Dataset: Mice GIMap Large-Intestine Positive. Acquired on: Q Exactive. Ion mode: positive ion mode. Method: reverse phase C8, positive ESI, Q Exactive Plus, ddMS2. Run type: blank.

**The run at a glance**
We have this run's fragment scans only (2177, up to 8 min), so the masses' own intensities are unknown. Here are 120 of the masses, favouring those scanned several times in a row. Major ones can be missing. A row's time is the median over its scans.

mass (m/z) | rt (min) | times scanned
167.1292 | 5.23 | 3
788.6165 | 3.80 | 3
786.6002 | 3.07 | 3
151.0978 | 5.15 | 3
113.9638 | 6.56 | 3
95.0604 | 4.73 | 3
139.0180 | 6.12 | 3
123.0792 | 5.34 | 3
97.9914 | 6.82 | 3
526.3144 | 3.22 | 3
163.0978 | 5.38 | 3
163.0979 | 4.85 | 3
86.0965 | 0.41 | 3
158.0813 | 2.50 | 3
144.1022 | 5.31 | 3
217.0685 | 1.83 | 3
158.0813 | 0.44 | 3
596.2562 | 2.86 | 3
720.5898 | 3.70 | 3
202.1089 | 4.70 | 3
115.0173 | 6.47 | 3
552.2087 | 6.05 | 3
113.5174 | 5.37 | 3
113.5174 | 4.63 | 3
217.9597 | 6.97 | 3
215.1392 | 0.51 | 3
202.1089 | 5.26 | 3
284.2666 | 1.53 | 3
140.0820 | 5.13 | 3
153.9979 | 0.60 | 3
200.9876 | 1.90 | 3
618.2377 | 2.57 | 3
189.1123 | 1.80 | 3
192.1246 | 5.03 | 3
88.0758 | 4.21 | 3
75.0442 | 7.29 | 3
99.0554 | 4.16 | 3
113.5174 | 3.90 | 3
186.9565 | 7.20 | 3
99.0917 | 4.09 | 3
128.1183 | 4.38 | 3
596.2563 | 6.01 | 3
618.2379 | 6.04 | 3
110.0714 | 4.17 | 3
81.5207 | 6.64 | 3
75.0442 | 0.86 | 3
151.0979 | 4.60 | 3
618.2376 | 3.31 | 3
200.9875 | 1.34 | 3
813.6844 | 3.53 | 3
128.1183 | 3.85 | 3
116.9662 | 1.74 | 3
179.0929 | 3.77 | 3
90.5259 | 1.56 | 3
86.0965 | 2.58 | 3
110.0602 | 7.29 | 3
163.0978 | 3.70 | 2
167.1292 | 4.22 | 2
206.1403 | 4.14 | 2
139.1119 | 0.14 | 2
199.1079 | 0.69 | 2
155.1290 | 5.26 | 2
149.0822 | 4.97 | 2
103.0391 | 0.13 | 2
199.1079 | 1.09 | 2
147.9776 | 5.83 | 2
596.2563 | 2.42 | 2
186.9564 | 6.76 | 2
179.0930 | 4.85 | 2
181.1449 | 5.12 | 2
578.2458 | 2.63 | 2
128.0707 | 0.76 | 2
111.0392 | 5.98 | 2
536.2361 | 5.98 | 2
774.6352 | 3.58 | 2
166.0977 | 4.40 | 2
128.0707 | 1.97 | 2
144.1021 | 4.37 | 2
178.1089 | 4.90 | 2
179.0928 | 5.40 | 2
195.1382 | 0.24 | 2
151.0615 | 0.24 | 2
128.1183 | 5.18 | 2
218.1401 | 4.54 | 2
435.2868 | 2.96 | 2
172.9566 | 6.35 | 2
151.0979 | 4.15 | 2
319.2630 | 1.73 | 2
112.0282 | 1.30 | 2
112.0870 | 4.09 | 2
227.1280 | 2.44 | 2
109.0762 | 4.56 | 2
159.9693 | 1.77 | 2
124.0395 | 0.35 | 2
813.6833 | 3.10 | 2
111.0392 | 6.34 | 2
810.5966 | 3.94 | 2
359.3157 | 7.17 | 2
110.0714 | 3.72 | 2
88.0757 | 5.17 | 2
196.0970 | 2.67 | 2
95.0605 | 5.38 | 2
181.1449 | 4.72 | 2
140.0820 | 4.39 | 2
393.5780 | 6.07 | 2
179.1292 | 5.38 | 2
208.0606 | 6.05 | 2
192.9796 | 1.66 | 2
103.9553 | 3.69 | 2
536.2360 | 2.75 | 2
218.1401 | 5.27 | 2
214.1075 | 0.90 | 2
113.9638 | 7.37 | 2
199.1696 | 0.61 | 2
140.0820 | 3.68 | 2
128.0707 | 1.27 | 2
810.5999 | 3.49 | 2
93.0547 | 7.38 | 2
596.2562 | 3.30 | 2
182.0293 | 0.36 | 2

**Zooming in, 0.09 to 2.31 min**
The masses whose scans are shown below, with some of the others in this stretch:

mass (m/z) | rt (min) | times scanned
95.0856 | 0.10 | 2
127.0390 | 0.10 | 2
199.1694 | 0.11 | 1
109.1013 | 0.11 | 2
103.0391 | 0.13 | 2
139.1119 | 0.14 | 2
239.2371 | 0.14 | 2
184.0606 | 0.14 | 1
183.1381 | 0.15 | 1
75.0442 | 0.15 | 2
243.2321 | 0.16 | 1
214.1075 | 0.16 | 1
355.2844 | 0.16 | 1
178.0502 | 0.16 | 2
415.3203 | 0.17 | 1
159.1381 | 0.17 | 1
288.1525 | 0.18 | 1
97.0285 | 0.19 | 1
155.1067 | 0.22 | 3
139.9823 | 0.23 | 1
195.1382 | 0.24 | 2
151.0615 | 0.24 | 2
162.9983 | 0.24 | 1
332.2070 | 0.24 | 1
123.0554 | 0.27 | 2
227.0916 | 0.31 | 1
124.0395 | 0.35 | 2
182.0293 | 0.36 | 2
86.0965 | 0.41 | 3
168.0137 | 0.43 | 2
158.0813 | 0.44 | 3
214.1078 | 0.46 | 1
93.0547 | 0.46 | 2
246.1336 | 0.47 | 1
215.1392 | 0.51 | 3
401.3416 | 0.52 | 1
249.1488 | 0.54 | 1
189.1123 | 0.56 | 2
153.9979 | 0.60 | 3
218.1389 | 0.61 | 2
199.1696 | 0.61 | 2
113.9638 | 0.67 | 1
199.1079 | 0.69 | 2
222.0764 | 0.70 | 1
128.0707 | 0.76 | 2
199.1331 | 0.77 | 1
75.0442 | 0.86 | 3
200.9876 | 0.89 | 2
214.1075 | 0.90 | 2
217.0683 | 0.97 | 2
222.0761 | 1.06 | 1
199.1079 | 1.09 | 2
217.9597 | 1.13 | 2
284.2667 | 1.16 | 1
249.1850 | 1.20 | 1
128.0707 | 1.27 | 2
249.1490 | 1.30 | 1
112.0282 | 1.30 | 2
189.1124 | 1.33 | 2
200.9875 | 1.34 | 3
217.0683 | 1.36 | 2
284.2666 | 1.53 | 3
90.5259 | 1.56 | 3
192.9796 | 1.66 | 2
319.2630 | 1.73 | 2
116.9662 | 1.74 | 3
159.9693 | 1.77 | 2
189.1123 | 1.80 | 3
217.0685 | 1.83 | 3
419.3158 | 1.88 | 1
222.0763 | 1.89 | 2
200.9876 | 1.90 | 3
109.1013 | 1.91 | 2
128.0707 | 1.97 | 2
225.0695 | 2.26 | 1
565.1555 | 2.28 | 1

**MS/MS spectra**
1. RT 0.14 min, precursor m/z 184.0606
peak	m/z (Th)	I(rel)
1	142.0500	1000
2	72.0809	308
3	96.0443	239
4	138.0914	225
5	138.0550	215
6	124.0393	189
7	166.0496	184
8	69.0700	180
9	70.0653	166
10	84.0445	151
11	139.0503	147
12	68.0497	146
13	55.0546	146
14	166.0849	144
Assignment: Composition C8H10NO4+; not identified further.
Fragment ions:
  55.0546 = C4H7+
  68.0497 = C4H6N+
  69.0700 = C5H9+
  70.0653 = C4H8N+
  84.0445 = C4H6NO+
  96.0443 = C5H6NO+
  124.0393 = C6H6NO2+
  138.0550 = C7H8NO2+
  142.0500 = C6H8NO3+
  166.0496 = C8H8NO3+
Ranked candidates for C8H9NO4 [M+H]+:
  2-(N-vinylacetamide)-4-hydroxymethyl-3-ene-butyrolactone, CC(=O)NC=C1C=C(CO)OC1=O 0.07
  CC=C1OC2CC(=O)N2C1C(=O)O 0.04
  CC(=O)NC1=CC(O)C2OC2C1=O 0.04
  none of these 0.85

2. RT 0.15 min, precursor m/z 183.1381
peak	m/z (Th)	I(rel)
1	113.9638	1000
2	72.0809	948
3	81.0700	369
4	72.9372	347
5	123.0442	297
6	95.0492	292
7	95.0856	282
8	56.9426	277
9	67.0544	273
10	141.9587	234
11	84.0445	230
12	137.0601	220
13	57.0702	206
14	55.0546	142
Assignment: C11H19O2+; most likely C11H18O2 as [M+H]+. No structure assigned. Some main peaks are unassigned, so the spectrum may be mixed.

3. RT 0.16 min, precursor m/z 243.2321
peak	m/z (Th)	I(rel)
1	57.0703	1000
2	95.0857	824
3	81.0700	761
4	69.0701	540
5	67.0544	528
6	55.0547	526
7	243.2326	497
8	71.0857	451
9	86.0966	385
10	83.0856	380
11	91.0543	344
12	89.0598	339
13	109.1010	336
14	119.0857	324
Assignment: Fragments with one fitting formula: 89.0598 C4H9O2+, 83.0856 C6H11+, 71.0857 C5H11+, 69.0701 C5H9+, 57.0703 C4H9+, 55.0547 C4H7+.

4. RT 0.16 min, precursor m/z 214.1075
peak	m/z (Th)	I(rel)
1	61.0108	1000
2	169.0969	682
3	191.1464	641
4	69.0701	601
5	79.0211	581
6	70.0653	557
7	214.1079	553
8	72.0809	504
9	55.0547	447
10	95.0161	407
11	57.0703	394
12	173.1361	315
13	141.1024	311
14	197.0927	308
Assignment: Best ion formula, uncertain: C10H16NO4+. The call may need more than this one scan.

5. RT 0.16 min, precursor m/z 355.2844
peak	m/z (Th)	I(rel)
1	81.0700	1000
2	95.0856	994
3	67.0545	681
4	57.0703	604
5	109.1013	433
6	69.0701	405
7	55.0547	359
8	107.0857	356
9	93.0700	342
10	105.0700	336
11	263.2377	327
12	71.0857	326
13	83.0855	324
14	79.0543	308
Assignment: Fragments with one fitting formula: 109.1013 C8H13+, 107.0857 C8H11+, 105.0700 C8H9+, 95.0856 C7H11+, 93.0700 C7H9+, 83.0855 C6H11+, 81.0700 C6H9+, 79.0543 C6H7+, 71.0857 C5H11+, 69.0701 C5H9+, 67.0545 C5H7+, 57.0703 C4H9+, 55.0547 C4H7+.

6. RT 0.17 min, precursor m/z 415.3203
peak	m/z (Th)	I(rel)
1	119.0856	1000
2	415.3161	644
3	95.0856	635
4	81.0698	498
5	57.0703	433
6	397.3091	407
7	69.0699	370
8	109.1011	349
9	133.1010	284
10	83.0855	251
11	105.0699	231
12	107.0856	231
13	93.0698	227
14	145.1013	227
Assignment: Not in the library, but it fragments like Ergosterol peroxide (CC(C)C(C)C=CC(C)C1CCC2C1(C)CCC1C23C=CC2(CC(O)CCC12C)OO3) offset by -14.0157 = -CH2. 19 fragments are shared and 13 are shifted. Formula C27H42O3, [M+H]+. Treat the relationship as a lead only.
Fragment ions:
  57.0703 = C4H9+
  69.0699 = C5H9+
  81.0698 = C6H9+
  83.0855 = C6H11+
  93.0698 = C7H9+
  95.0856 = C7H11+
  105.0699 = C8H9+
  107.0856 = C8H11+
  109.1011 = C8H13+
  119.0856 = C9H11+
  133.1010 = C10H13+
  145.1013 = C11H13+

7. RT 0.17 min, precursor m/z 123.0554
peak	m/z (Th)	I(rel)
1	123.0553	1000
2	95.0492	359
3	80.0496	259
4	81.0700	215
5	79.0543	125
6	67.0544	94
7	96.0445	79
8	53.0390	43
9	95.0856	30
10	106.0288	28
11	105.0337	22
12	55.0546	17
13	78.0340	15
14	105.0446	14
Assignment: Composition C6H7N2O+; not identified further.

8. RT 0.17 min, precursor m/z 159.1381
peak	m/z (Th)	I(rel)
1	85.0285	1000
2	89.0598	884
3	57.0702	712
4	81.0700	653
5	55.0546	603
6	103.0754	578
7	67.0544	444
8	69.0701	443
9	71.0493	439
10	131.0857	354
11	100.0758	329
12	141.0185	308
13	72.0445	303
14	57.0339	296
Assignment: Losses from the precursor: C4H8 to 103.0754. Fragments with one fitting formula: 103.0754 C5H11O2+, 100.0758 C5H10NO+, 89.0598 C4H9O2+, 71.0493 C4H7O+, 69.0701 C5H9+, 57.0702 C4H9+, 57.0339 C3H5O+, 55.0546 C4H7+.

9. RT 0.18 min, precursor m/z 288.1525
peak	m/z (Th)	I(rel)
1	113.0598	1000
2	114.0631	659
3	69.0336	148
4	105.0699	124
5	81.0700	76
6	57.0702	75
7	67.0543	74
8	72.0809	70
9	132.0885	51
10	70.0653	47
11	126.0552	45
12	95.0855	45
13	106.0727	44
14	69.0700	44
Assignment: [M+H]+ of C14H22O6; best candidate, uncertain: C=C(C)C(=O)OCCOCCOCCOC(=O)C(=C)C. The selected precursor is its M+1 isotope peak.

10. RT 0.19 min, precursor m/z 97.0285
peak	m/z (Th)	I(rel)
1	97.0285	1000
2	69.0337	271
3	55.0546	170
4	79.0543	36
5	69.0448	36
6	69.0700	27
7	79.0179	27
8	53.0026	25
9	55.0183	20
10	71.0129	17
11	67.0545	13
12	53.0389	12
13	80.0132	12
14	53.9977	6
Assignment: C5H5O2+; most likely C5H4O2 as [M+H]+. No structure assigned.
Fragment ions:
  53.0026 = C3HO+
  53.0389 = C4H5+
  55.0183 = C3H3O+
  69.0337 = C4H5O+
  71.0129 = C3H3O2+
  79.0179 = C5H3O+
  97.0285 = C5H5O2+ precursor
Ranked candidates for C5H4O2 [M+H]+:
  4-Pyrone, O=c1ccocc1 0.15
  4-Cyclopentene-1,3-dione, O=C1C=CC(=O)C1 0.04
  2-Pyrone, O=c1cccco1 0.04
  C#CC(=O)C=CO (in silico) 0.03
  none of these 0.74

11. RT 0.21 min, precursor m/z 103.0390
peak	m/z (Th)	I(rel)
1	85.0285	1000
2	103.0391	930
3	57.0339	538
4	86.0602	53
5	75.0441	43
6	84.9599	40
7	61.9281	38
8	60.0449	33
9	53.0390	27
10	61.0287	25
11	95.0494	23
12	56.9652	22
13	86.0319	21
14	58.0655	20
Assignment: Best ion formula, uncertain: C4H7O3+.
Fragment ions:
  57.0339 = C3H5O+
  75.0441 = C3H7O2+
  85.0285 = C4H5O2+
  103.0391 = C4H7O3+ precursor

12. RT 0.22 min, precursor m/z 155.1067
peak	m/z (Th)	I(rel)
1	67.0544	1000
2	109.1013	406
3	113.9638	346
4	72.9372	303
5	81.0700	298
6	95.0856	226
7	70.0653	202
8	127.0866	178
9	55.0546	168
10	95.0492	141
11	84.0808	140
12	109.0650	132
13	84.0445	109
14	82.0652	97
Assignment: Losses from the precursor: CH2O2 to 109.1013, C2H6O to 109.0650, C2H4O2 to 95.0856. Fragments with one fitting formula: 127.0866 C6H11N2O+, 109.1013 C8H13+, 109.0650 C7H9O+, 95.0856 C7H11+, 95.0492 C6H7O+, 84.0808 C5H10N+, 84.0445 C4H6NO+, 82.0652 C5H8N+, 81.0700 C6H9+, 67.0544 C5H7+, 55.0546 C4H7+.

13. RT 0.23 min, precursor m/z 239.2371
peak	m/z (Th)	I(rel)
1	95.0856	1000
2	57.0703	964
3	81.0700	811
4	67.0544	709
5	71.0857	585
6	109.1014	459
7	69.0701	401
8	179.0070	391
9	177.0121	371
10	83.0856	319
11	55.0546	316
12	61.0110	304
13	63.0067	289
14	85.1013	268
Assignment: Fragments with one fitting formula: 109.1014 C8H13+, 95.0856 C7H11+, 85.1013 C6H13+, 83.0856 C6H11+, 81.0700 C6H9+, 71.0857 C5H11+, 69.0701 C5H9+, 67.0544 C5H7+, 57.0703 C4H9+, 55.0546 C4H7+.

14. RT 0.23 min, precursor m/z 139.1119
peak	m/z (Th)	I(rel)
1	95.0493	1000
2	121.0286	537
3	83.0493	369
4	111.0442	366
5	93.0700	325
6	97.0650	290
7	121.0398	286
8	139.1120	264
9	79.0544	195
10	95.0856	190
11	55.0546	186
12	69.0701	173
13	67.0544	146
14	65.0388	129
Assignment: Losses from the precursor: C3H6 to 97.0650, C2H6O to 93.0700, C4H8 to 83.0493. Fragments with one fitting formula: 97.0650 C6H9O+, 95.0856 C7H11+, 95.0493 C6H7O+, 93.0700 C7H9+, 83.0493 C5H7O+, 79.0544 C6H7+, 69.0701 C5H9+, 67.0544 C5H7+, 65.0388 C5H5+, 55.0546 C4H7+.

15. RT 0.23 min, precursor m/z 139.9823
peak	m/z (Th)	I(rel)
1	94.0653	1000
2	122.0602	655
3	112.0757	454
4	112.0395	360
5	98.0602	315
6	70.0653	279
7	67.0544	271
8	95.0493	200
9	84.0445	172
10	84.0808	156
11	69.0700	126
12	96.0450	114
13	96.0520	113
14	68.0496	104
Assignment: Reads as inorganic or metal-containing ion. This scan alone may not settle the call.

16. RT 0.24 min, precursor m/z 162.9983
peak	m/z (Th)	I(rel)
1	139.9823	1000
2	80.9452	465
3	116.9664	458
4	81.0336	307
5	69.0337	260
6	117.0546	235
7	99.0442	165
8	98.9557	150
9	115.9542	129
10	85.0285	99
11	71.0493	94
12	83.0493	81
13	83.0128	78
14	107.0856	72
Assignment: Reads as inorganic or metal-containing ion. This scan alone may not settle the call.

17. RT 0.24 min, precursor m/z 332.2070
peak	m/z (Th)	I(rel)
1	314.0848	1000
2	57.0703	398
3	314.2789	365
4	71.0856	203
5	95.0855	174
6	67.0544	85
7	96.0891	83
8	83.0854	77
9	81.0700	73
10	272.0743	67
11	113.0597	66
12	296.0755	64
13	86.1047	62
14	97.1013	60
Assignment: Fragments with one fitting formula: 113.0597 C6H9O2+, 97.1013 C7H13+, 95.0855 C7H11+, 83.0854 C6H11+, 81.0700 C6H9+, 71.0856 C5H11+, 67.0544 C5H7+, 57.0703 C4H9+.

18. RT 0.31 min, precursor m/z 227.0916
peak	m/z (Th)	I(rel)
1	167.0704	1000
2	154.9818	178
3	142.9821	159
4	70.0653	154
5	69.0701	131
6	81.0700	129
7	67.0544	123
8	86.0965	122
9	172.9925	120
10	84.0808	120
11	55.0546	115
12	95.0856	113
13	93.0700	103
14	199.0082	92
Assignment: Losses from the precursor: C2H4O2 to 167.0704. Fragments with one fitting formula: 95.0856 C7H11+, 93.0700 C7H9+, 84.0808 C5H10N+, 81.0700 C6H9+, 70.0653 C4H8N+, 69.0701 C5H9+, 67.0544 C5H7+, 55.0546 C4H7+.

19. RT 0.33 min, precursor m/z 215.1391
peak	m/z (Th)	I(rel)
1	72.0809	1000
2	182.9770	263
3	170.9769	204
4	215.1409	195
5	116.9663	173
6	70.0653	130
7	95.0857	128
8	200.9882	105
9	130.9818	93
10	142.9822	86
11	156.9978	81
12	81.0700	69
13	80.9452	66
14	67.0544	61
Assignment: C10H19N2O3+; most likely C10H18N2O3 as [M+H]+. No structure assigned. Class: Carboxylic acids and derivatives.
Fragment ions:
  67.0544 = C5H7+
  70.0653 = C4H8N+
  72.0809 = C4H10N+
  81.0700 = C6H9+
  95.0857 = C7H11+
  215.1409 = C10H19N2O3+ precursor

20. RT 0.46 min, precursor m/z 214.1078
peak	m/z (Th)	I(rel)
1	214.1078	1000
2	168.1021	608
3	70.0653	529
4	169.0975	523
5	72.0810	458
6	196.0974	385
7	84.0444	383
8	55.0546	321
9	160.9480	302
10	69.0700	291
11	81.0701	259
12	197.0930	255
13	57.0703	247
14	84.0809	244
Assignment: C10H16NO4+; most likely C10H15NO4 as [M+H]+. No structure assigned.
Fragment ions:
  55.0546 = C4H7+
  57.0703 = C4H9+
  69.0700 = C5H9+
  70.0653 = C4H8N+
  72.0810 = C4H10N+
  81.0701 = C6H9+
  84.0444 = C4H6NO+
  84.0809 = C5H10N+
  168.1021 = C9H14NO2+
  196.0974 = C10H14NO3+
  214.1078 = C10H16NO4+ precursor
Ranked candidates for C10H15NO4 [M+H]+:
  kainic acid, C=C(C)C1CNC(C(=O)O)C1CC(=O)O 0.20
  2-oxo-N-[(3S)-2-oxooxolan-3-yl]hexanamide, CCCCC(=O)C(=O)NC1CCOC1=O 0.05
  none of these 0.75

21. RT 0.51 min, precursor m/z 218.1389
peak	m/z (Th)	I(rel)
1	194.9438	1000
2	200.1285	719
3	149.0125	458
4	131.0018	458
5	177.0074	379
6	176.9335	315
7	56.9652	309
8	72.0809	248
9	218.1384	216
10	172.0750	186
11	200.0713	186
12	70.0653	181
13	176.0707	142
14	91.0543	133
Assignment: Composition C10H20NO4+; not identified further. This scan alone may not settle the call. Some main peaks are unassigned, so the spectrum may be mixed.

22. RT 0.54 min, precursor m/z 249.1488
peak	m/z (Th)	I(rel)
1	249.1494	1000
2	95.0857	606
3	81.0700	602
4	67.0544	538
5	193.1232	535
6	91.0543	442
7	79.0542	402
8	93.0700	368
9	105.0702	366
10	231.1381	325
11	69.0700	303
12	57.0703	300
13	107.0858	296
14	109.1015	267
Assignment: Precursor ion composition C15H21O3+; no structure assigned.
Fragment ions:
  57.0703 = C4H9+
  67.0544 = C5H7+
  69.0700 = C5H9+
  79.0542 = C6H7+
  81.0700 = C6H9+
  91.0543 = C7H7+
  93.0700 = C7H9+
  95.0857 = C7H11+
  105.0702 = C8H9+
  107.0858 = C8H11+
  109.1015 = C8H13+
  193.1232 = C12H17O2+
  231.1381 = C15H19O2+
  249.1494 = C15H21O3+ precursor

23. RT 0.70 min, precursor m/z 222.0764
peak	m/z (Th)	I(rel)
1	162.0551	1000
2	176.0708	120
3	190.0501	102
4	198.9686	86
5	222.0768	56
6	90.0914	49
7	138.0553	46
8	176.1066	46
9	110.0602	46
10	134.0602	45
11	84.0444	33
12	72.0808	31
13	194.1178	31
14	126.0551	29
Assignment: C11H12NO4+; most likely C11H11NO4 as [M+H]+. No structure assigned.
Fragment ions:
  110.0602 = C6H8NO+
  134.0602 = C8H8NO+
  138.0553 = C7H8NO2+
  162.0551 = C9H8NO2+
  176.0708 = C10H10NO2+
  190.0501 = C10H8NO3+
  222.0768 = C11H12NO4+ precursor
Ranked candidates for C11H11NO4 [M+H]+:
  Methyl 5-hydroxyoxindole-3-acetate, COC(=O)CC1C(=O)Nc2ccc(O)cc21 0.14
  3,5-dihydroxy-3-(2-oxopropyl)-1H-indol-2-one, CC(=O)CC1(O)C(=O)Nc2ccc(O)cc21 0.07
  none of these 0.79

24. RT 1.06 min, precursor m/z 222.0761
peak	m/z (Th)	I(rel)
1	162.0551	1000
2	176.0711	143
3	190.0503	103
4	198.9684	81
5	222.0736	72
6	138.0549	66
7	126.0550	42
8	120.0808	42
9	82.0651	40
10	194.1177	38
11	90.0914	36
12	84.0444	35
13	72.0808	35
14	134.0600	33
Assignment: C11H12NO4+; most likely C11H11NO4 as [M+H]+. No structure assigned.
Fragment ions:
  82.0651 = C5H8N+
  120.0808 = C8H10N+
  126.0550 = C6H8NO2+
  138.0549 = C7H8NO2+
  162.0551 = C9H8NO2+
  176.0711 = C10H10NO2+
  190.0503 = C10H8NO3+
Ranked candidates for C11H11NO4 [M+H]+:
  Methyl 5-hydroxyoxindole-3-acetate, COC(=O)CC1C(=O)Nc2ccc(O)cc21 0.14
  3,5-dihydroxy-3-(2-oxopropyl)-1H-indol-2-one, CC(=O)CC1(O)C(=O)Nc2ccc(O)cc21 0.07
  none of these 0.79

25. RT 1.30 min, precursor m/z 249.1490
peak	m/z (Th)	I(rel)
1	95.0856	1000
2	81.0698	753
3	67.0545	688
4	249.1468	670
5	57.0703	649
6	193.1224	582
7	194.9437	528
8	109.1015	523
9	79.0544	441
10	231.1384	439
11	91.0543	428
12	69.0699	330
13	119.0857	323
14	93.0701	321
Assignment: Composition C15H21O3+; not identified further.
Fragment ions:
  57.0703 = C4H9+
  67.0545 = C5H7+
  69.0699 = C5H9+
  79.0544 = C6H7+
  81.0698 = C6H9+
  91.0543 = C7H7+
  93.0701 = C7H9+
  95.0856 = C7H11+
  109.1015 = C8H13+
  119.0857 = C9H11+
  193.1224 = C12H17O2+
  231.1384 = C15H19O2+
  249.1468 = C15H21O3+ precursor

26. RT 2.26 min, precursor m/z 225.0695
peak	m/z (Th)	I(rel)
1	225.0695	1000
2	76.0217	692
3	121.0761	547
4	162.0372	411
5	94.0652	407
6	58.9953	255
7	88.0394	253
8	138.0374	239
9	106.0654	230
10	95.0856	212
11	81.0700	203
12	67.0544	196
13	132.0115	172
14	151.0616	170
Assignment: Formula candidates: C10H13N2O2S+ 0.86. Top candidate: [M+H]+ of C10H12N2O2S. Under C10H13N2O2S+: peaks explained: 162.0372 C9H8NS+, 138.0374 C7H8NS+, 132.0115 C4H6NO2S+, 121.0761 C7H9N2+, 106.0654 C7H8N+, 95.0856 C7H11+, 94.0652 C6H8N+, 88.0394 C3H6NO2+, 81.0700 C6H9+, 76.0217 C2H6NS+, 67.0544 C5H7+, 58.9953 C2H3S+.

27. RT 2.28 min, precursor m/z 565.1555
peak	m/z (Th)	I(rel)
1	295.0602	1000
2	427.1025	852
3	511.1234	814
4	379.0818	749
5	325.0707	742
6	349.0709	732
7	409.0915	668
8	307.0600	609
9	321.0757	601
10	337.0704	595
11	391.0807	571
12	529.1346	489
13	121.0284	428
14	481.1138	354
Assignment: C26H28O14, seen as [M+H]+. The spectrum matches Isoschaftoside, c1(C2OCC(O)C(O)C2O)c(O)c(C2OC(CO)C(O)C(O)C2O)c2oc(-c3ccc(O)cc3)cc(=O)c2c1O (MSI level 2). The isomer Schaftoside (O=c1cc(-c2ccc(O)cc2)oc2c(C3OCC(O)C(O)C3O)c(O)c(C3OC(CO)C(O)C(O)C3O)c(O)c12) fits about as well.
Fragment ions:
  121.0284 = C7H5O2+
  295.0602 = C17H11O5+
  307.0600 = C18H11O5+
  321.0757 = C19H13O5+
  325.0707 = C18H13O6+
  337.0704 = C19H13O6+
  427.1025 = C22H19O9+
  481.1138 = C25H21O10+
  511.1234 = C26H23O11+
  529.1346 = C26H25O12+

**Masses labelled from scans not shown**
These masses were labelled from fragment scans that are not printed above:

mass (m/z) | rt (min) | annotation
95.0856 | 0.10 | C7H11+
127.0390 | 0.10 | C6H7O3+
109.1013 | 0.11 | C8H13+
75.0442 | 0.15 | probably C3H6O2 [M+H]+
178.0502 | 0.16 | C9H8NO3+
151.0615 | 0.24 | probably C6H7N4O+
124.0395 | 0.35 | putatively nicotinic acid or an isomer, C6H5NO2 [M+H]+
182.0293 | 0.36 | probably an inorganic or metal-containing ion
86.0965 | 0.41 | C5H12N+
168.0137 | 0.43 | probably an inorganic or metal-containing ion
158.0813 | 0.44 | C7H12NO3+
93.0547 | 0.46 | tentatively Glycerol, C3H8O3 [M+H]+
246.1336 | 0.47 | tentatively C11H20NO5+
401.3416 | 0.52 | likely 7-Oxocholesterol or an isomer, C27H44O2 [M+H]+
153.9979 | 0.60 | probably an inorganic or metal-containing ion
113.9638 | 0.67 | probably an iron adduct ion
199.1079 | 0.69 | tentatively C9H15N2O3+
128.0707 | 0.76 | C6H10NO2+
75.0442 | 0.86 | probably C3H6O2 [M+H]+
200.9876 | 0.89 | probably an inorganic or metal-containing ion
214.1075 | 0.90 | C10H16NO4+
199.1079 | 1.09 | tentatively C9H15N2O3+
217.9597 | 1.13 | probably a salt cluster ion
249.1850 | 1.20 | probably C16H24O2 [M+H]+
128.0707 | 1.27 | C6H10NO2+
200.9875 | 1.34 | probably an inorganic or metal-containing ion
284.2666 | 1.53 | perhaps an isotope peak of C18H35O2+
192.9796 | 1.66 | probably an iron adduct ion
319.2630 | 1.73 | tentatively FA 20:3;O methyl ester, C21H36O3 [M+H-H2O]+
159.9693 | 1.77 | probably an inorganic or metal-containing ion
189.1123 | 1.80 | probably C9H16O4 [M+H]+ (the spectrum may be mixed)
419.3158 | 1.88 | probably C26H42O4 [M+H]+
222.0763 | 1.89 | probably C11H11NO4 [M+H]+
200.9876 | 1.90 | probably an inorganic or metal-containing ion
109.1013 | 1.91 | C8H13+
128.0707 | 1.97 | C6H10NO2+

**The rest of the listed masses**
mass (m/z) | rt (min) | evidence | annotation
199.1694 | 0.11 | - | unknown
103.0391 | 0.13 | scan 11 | tentatively C4H7O3+
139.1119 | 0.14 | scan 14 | unknown
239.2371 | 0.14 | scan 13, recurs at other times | unknown (perhaps background, or a peak's tail)
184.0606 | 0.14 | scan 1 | C8H10NO4+
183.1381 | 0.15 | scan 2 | probably C11H18O2 [M+H]+ (the spectrum may be mixed)
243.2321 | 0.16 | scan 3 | unknown
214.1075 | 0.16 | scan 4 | tentatively C10H16NO4+
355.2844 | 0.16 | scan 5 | unknown
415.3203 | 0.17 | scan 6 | probably C27H42O3 [M+H]+
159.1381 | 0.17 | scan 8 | unknown
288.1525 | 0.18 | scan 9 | perhaps an isotope peak of C14H23O6+
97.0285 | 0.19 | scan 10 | probably C5H4O2 [M+H]+
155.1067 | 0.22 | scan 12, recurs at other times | unknown (perhaps background, or a peak's tail)
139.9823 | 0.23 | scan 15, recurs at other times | probably an inorganic or metal-containing ion (perhaps background, or a peak's tail)
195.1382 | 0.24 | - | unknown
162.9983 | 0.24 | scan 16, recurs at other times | probably an inorganic or metal-containing ion (perhaps background, or a peak's tail)
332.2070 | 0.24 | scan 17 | unknown
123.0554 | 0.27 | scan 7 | probably C6H7N2O+
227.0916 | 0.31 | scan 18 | unknown
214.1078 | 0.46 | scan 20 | probably C10H15NO4 [M+H]+
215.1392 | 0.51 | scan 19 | probably C10H18N2O3 [M+H]+
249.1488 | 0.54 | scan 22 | C15H21O3+
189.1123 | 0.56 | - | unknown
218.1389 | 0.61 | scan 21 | probably C10H20NO4+ (the spectrum may be mixed)
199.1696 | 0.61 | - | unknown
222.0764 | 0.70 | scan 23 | probably C11H11NO4 [M+H]+
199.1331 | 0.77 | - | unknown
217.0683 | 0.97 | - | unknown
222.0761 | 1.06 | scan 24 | probably C11H11NO4 [M+H]+
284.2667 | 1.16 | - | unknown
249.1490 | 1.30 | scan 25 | C15H21O3+
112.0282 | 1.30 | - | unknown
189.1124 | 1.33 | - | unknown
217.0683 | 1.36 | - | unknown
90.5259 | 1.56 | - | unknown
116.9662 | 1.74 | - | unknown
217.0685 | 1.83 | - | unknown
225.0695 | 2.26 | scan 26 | unknown
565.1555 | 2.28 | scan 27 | putatively Isoschaftoside or an isomer, C26H28O14 [M+H]+